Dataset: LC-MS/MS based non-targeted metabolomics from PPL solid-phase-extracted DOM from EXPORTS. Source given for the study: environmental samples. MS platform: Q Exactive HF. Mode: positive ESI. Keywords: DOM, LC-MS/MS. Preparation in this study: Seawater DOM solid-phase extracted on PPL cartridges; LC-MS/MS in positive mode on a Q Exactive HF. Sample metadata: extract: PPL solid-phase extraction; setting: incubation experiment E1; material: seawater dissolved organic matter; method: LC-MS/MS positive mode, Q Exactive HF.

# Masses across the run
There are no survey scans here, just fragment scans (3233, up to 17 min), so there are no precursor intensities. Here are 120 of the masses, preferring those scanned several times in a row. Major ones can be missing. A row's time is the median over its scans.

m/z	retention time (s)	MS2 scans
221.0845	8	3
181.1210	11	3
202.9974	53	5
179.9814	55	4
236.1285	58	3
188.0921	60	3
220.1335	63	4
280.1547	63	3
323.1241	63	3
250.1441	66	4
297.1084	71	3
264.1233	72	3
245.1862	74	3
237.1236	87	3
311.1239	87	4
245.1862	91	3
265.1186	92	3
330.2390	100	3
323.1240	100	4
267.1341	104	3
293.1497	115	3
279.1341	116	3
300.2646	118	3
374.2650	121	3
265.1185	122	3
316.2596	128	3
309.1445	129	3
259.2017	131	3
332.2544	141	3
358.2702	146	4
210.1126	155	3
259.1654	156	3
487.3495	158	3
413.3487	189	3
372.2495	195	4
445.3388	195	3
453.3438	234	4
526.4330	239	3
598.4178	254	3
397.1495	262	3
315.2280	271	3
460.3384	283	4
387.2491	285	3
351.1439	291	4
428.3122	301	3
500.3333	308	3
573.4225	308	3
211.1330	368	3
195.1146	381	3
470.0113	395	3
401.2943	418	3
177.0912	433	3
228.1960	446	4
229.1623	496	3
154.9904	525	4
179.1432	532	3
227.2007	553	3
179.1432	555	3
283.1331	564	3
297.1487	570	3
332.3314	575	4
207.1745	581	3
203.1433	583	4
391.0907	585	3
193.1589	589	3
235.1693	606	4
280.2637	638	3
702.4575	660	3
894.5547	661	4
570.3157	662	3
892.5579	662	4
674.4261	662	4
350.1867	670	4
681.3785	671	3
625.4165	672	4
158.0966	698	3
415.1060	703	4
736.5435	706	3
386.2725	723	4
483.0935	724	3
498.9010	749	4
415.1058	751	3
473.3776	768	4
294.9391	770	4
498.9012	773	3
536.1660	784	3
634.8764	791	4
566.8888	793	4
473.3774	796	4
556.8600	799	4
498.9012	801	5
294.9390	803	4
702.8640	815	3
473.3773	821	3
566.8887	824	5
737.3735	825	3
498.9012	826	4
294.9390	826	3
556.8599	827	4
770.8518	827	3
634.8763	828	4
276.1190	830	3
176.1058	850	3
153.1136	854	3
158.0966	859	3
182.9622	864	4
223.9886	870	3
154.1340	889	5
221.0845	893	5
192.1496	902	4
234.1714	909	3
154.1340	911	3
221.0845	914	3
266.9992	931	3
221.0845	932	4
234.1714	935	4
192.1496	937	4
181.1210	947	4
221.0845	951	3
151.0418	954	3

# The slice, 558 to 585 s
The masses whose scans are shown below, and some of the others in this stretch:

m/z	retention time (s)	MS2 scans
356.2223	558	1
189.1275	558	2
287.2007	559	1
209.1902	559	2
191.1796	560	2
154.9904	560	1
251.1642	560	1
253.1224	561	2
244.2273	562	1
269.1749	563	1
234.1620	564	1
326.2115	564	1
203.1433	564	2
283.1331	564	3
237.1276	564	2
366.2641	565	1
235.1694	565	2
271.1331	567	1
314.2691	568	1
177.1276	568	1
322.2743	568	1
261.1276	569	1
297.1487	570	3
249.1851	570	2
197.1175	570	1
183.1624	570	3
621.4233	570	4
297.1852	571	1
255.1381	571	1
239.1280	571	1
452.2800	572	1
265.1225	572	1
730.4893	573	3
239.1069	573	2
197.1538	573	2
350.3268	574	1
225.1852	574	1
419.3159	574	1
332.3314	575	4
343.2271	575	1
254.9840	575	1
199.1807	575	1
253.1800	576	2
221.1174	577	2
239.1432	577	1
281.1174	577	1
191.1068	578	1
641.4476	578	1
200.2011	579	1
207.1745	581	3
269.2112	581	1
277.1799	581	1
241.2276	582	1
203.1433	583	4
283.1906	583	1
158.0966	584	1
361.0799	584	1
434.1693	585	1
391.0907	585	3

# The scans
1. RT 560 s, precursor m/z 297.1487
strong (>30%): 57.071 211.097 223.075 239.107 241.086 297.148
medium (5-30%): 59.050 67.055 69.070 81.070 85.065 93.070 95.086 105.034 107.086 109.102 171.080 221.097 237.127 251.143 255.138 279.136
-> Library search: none. No formula scored well. Mass differences fit C2H2O to 255.138, C4H8 to 241.086. Fragments with one fitting formula: 109.102 C8H13+, 107.086 C8H11+, 95.086 C7H11+, 93.070 C7H9+, 85.065 C5H9O+, 81.070 C6H9+, 69.070 C5H9+, 67.055 C5H7+, 57.071 C4H9+.

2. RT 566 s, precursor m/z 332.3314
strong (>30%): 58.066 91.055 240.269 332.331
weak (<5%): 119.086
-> Ion formula C23H42N+; adduct and structure open. Confidence 1.00.
Peaks: 332.331: C23H42N+ (precursor); 240.269: C16H34N+ (C7H8 lost); 91.055: C7H7+; 58.066: C3H8N+

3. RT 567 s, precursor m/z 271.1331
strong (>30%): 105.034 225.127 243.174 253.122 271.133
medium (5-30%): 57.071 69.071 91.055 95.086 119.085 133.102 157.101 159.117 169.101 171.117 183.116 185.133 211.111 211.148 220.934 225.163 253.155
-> Best ion formula, uncertain: C17H19O3+. Possibly formed in the source.

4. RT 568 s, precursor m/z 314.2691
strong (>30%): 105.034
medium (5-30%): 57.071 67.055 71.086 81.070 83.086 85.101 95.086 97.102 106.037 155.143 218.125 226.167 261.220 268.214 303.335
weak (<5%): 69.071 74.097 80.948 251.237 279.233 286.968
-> Ion formula C18H36NO3+; adduct and structure open. Confidence 0.98.
Peaks: 279.233: C18H31O2+ (H2O + NH3 lost); 251.237: C17H31O+ (CH5NO2 lost); 155.143: C10H19O+; 105.034: C7H5O+; 97.102: C7H13+; 95.086: C7H11+; 85.101: C6H13+; 83.086: C6H11+; 81.070: C6H9+; 74.097: C4H12N+; 71.086: C5H11+; 69.071: C5H9+; 67.055: C5H7+; 57.071: C4H9+

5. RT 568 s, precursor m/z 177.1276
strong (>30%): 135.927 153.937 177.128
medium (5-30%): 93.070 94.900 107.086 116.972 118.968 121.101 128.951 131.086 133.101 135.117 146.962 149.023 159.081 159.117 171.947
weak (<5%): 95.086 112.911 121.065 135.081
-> C12H17O+; most likely C12H16O as [M+H]+. No structure assigned. Much of the strong signal is not assigned to this ion.

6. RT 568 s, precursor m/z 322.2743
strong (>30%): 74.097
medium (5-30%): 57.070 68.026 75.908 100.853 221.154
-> C20H36NO2+; most likely C20H35NO2 as [M+H]+. No structure assigned. Confidence 0.70.
Peaks: 221.154: C14H21O2+; 74.097: C4H12N+; 57.070: C4H9+

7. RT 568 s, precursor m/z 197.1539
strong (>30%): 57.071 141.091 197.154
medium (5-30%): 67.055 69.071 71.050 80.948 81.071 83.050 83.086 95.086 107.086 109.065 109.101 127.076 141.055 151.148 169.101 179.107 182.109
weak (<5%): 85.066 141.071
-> Ion formula C12H21O2+; adduct and structure open. Confidence 1.00.
Peaks: 197.154: C12H21O2+ (precursor); 151.148: C11H19+ (CH2O2 lost); 141.091: C8H13O2+ (C4H8 lost); 127.076: C7H11O2+ (C5H10 lost); 109.101: C8H13+ (C4H8O2 lost); 109.065: C7H9O+ (C5H12O lost); 107.086: C8H11+ (C4H10O2 lost); 95.086: C7H11+; 85.066: C5H9O+; 83.086: C6H11+; 83.050: C5H7O+; 81.071: C6H9+; 71.050: C4H7O+; 69.071: C5H9+; 67.055: C5H7+; 57.071: C4H9+

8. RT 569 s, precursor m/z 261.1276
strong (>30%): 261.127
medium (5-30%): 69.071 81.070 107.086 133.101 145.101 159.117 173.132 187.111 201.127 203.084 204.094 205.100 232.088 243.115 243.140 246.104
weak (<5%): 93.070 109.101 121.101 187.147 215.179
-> Best ion formula, uncertain: C19H17O+.

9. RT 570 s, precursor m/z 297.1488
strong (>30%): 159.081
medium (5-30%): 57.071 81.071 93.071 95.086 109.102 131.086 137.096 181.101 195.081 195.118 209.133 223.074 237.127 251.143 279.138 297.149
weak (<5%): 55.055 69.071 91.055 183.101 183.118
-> Ion formula C19H21O3+; adduct and structure open. Confidence 0.99.
Peaks: 297.149: C19H21O3+ (precursor); 279.138: C19H19O2+ (H2O lost); 209.133: C16H17+ (C3H4O3 lost); 195.118: C15H15+; 195.081: C14H11O+; 183.118: C14H15+; 181.101: C14H13+; 159.081: C11H11O+; 137.096: C9H13O+; 131.086: C10H11+; 109.102: C8H13+; 95.086: C7H11+; 93.071: C7H9+; 91.055: C7H7+; 81.071: C6H9+; 69.071: C5H9+; 57.071: C4H9+; 55.055: C4H7+

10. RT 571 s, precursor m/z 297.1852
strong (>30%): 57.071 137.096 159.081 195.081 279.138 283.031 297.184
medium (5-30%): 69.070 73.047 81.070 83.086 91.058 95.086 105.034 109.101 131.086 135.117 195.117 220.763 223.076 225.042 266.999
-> Best ion formula, uncertain: C20H25O2+. A better scan would help confirm this. Confidence 0.82.
Peaks: 297.184: C20H25O2+ (precursor); 195.117: C15H15+; 195.081: C14H11O+; 159.081: C11H11O+; 137.096: C9H13O+; 135.117: C10H15+; 131.086: C10H11+; 109.101: C8H13+; 105.034: C7H5O+; 95.086: C7H11+; 83.086: C6H11+; 81.070: C6H9+; 69.070: C5H9+; 57.071: C4H9+

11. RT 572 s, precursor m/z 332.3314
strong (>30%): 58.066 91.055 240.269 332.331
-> Benzyl-dimethyl-tetradecylammonium, CCCCCCCCCCCCCC[N+](C)(C)Cc1ccccc1 or a close isomer (C23H42N, [M]+). Confidence 0.97.
Peaks: 332.331: C23H42N+ (precursor); 240.269: C16H34N+ (C7H8 lost); 91.055: C7H7+; 58.066: C3H8N+

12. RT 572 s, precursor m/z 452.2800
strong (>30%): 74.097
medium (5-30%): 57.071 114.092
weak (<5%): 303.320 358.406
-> Best ion formula, uncertain: C28H38NO4+. Confidence 0.79.
Peaks: 114.092: C6H12NO+; 74.097: C4H12N+; 57.071: C4H9+

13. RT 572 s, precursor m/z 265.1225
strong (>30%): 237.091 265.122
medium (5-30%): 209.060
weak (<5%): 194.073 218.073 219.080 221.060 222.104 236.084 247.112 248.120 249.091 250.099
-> C18H17O2+; most likely C18H16O2 as [M+H]+. No structure assigned. Confidence 0.84.
Peaks: 265.122: C18H17O2+ (precursor); 249.091: C17H13O2+ (CH4 lost); 237.091: C16H13O2+ (C2H4 lost); 221.060: C15H9O2+ (C3H8 lost); 219.080: C16H11O+ (C2H6O lost); 209.060: C14H9O2+ (C4H8 lost)
Structure candidates for C18H16O2 [M+H]+, most likely first: 1,2-diethylanthracene-9,10-dione, CCc1ccc2c(c1CC)C(=O)c1ccccc1C2=O, p=0.12; 1,3-diethylanthracene-9,10-dione, CCc1cc(CC)c2c(c1)C(=O)c1ccccc1C2=O, p=0.04; 2,3-diethylanthracene-9,10-dione, CCc1cc2c(cc1CC)C(=O)c1ccccc1C2=O, p=0.04; not listed, p=0.80

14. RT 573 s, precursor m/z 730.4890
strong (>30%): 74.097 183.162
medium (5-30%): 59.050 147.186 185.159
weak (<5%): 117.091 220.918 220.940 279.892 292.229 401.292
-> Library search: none. Formula candidates: C42H68NO9+, score 0.65. The first would be C42H67NO9 as [M+H]+. If C42H68NO9+: peaks explained: 74.097 C4H12N+, 59.050 C3H7O+.

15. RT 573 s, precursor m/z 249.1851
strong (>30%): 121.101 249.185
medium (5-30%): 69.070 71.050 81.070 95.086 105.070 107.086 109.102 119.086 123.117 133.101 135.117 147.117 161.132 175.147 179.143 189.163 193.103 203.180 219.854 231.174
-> Ion formula C16H25O2+; adduct and structure open. Confidence 1.00.
Peaks: 249.185: C16H25O2+ (precursor); 203.180: C15H23+ (CH2O2 lost); 179.143: C12H19O+ (C4H6O lost); 161.132: C12H17+ (C4H8O2 lost); 147.117: C11H15+; 135.117: C10H15+; 133.101: C10H13+; 123.117: C9H15+; 121.101: C9H13+; 119.086: C9H11+; 109.102: C8H13+; 107.086: C8H11+; 105.070: C8H9+; 95.086: C7H11+; 81.070: C6H9+; 71.050: C4H7O+; 69.070: C5H9+

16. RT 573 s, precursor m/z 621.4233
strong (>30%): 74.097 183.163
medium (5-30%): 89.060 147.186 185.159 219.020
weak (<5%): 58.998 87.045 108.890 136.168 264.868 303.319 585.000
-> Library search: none. No formula scored well. Fragments with one fitting formula: 89.060 C4H9O2+, 74.097 C4H12N+.

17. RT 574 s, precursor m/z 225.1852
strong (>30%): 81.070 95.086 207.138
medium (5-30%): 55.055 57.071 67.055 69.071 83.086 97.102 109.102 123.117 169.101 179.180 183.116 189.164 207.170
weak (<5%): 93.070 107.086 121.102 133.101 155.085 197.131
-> Ion formula C14H25O2+; adduct and structure open. Confidence 1.00.
Peaks: 189.164: C14H21+ (2 H2O lost); 179.180: C13H23+ (CH2O2 lost); 123.117: C9H15+; 109.102: C8H13+; 97.102: C7H13+; 95.086: C7H11+; 83.086: C6H11+; 81.070: C6H9+; 69.071: C5H9+; 67.055: C5H7+; 57.071: C4H9+; 55.055: C4H7+

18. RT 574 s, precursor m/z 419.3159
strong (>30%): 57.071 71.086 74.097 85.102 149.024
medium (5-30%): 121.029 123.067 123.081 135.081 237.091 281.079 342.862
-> C26H43O4+; most likely C26H42O4 as [M+H]+. No structure assigned. Confidence 0.95. Class: Benzene and substituted derivatives.
Peaks: 149.024: C8H5O3+; 135.081: C9H11O+; 123.081: C8H11O+; 121.029: C7H5O2+; 85.102: C6H13+; 71.086: C5H11+; 57.071: C4H9+

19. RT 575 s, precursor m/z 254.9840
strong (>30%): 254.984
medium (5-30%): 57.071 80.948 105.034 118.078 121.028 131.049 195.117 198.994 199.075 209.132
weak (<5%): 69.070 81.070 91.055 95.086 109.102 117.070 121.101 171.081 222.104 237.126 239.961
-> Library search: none. No formula scored well.

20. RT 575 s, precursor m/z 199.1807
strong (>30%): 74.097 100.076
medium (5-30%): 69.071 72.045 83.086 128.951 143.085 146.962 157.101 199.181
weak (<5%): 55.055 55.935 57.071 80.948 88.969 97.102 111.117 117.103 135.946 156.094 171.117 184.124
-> C11H23N2O+; most likely C11H22N2O as [M+H]+. No structure assigned. Confidence 0.92. Class: Organic carbonic acids and derivatives.
Peaks: 199.181: C11H23N2O+ (precursor); 111.117: C8H15+ (C3H8N2O lost); 100.076: C5H10NO+ (C6H13N lost); 83.086: C6H11+; 74.097: C4H12N+; 72.045: C3H6NO+; 69.071: C5H9+; 55.055: C4H7+
Structure candidates for C11H22N2O [M+H]+, most likely first: 3-cyclohexyl-1,1-diethylurea, CCN(CC)C(=O)NC1CCCCC1, p=0.20; not listed, p=0.80

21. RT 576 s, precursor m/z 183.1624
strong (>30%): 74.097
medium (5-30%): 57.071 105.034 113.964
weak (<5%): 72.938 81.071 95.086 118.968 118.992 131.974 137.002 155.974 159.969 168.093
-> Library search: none. No formula scored well. Fragments with one fitting formula: 74.097 C4H12N+.

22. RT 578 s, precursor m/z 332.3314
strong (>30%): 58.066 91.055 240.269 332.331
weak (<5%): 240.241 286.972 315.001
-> Ion formula C23H42N+; adduct and structure open. Confidence 1.00.
Peaks: 332.331: C23H42N+ (precursor); 240.269: C16H34N+ (C7H8 lost); 91.055: C7H7+; 58.066: C3H8N+

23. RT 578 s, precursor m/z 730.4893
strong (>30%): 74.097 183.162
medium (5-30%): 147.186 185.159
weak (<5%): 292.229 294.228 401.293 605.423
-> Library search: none. Formula candidates: C42H68NO9+, score 0.75. The first would be C42H67NO9 as [M+H]+. If C42H68NO9+: fragment formulas: 292.229 C18H30NO2+, 74.097 C4H12N+.

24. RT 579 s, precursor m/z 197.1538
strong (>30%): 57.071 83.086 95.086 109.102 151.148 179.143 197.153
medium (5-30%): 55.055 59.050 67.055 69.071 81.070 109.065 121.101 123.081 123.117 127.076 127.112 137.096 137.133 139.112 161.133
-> C12H21O2+; most likely C12H20O2 as [M+H]+. No structure assigned. Confidence 0.80.
Peaks: 197.153: C12H21O2+ (precursor); 179.143: C12H19O+ (H2O lost); 161.133: C12H17+ (2 H2O lost); 151.148: C11H19+ (CH2O2 lost); 139.112: C9H15O+ (C3H6O lost); 137.133: C10H17+ (C2H4O2 lost); 137.096: C9H13O+ (C3H8O lost); 127.112: C8H15O+ (C4H6O lost); 127.076: C7H11O2+ (C5H10 lost); 123.117: C9H15+ (C3H6O2 lost); 123.081: C8H11O+ (C4H10O lost); 121.101: C9H13+ (C3H8O2 lost); 109.102: C8H13+ (C4H8O2 lost); 109.065: C7H9O+ (C5H12O lost); 95.086: C7H11+; 83.086: C6H11+; 81.070: C6H9+; 69.071: C5H9+; 67.055: C5H7+; 59.050: C3H7O+; 57.071: C4H9+; 55.055: C4H7+

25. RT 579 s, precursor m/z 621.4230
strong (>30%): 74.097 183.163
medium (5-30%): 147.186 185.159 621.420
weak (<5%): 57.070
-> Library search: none. Formula candidates: C33H57N4O7+, score 0.13. Fragments with one fitting formula: 74.097 C4H12N+.

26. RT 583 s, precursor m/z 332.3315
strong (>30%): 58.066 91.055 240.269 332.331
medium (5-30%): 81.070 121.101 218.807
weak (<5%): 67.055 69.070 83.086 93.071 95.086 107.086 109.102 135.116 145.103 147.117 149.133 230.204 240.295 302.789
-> Benzyl-dimethyl-tetradecylammonium, CCCCCCCCCCCCCC[N+](C)(C)Cc1ccccc1 or a close isomer (C23H42N, [M]+). Confidence 0.95. Class: Benzene and substituted derivatives.
Peaks: 332.331: C23H42N+ (precursor); 240.269: C16H34N+ (C7H8 lost); 121.101: C9H13+; 93.071: C7H9+; 91.055: C7H7+; 81.070: C6H9+; 58.066: C3H8N+

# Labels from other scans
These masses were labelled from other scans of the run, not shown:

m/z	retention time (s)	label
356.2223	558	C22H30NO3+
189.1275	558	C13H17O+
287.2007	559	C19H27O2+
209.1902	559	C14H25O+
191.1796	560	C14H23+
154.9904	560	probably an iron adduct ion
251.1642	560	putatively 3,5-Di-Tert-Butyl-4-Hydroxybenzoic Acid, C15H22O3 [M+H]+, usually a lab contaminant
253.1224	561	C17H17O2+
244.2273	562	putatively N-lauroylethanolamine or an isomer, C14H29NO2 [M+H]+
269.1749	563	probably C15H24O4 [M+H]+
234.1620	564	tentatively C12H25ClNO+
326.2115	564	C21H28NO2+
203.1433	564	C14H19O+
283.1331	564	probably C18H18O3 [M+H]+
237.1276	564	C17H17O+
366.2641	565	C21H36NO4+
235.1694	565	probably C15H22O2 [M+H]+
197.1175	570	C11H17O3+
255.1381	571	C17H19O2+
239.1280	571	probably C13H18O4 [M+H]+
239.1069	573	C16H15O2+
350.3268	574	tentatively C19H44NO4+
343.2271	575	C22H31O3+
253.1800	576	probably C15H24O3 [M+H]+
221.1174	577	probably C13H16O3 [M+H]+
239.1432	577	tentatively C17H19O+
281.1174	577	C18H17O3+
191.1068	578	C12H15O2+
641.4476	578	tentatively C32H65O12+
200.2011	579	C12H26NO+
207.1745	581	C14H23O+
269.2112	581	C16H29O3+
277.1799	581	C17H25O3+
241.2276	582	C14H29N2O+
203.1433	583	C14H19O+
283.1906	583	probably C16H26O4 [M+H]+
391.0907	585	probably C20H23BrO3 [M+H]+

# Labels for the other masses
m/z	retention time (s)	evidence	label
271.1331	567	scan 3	tentatively C17H19O3+
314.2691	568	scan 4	C18H36NO3+
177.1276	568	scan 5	probably C12H16O [M+H]+ (the spectrum may be mixed)
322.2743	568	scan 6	probably C20H35NO2 [M+H]+
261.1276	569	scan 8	tentatively C19H17O+
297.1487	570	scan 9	C19H21O3+
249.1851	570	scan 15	C16H25O2+
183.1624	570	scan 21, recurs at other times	unknown (perhaps background, or a peak's tail)
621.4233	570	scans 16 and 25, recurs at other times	unknown (perhaps background, or a peak's tail)
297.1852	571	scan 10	tentatively C20H25O2+
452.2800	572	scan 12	tentatively C28H38NO4+
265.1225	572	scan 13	probably C18H16O2 [M+H]+
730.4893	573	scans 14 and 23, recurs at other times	unknown (perhaps background, or a peak's tail)
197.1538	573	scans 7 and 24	probably C12H20O2 [M+H]+
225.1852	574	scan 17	C14H25O2+
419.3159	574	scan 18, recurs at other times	probably C26H42O4 [M+H]+ (perhaps background, or a peak's tail)
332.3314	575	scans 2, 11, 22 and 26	Benzyl-dimethyl-tetradecylammonium or an isomer, C23H42N [M]+, usually a lab contaminant
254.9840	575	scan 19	unknown
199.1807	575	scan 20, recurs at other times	probably C11H22N2O [M+H]+ (perhaps background, or a peak's tail)
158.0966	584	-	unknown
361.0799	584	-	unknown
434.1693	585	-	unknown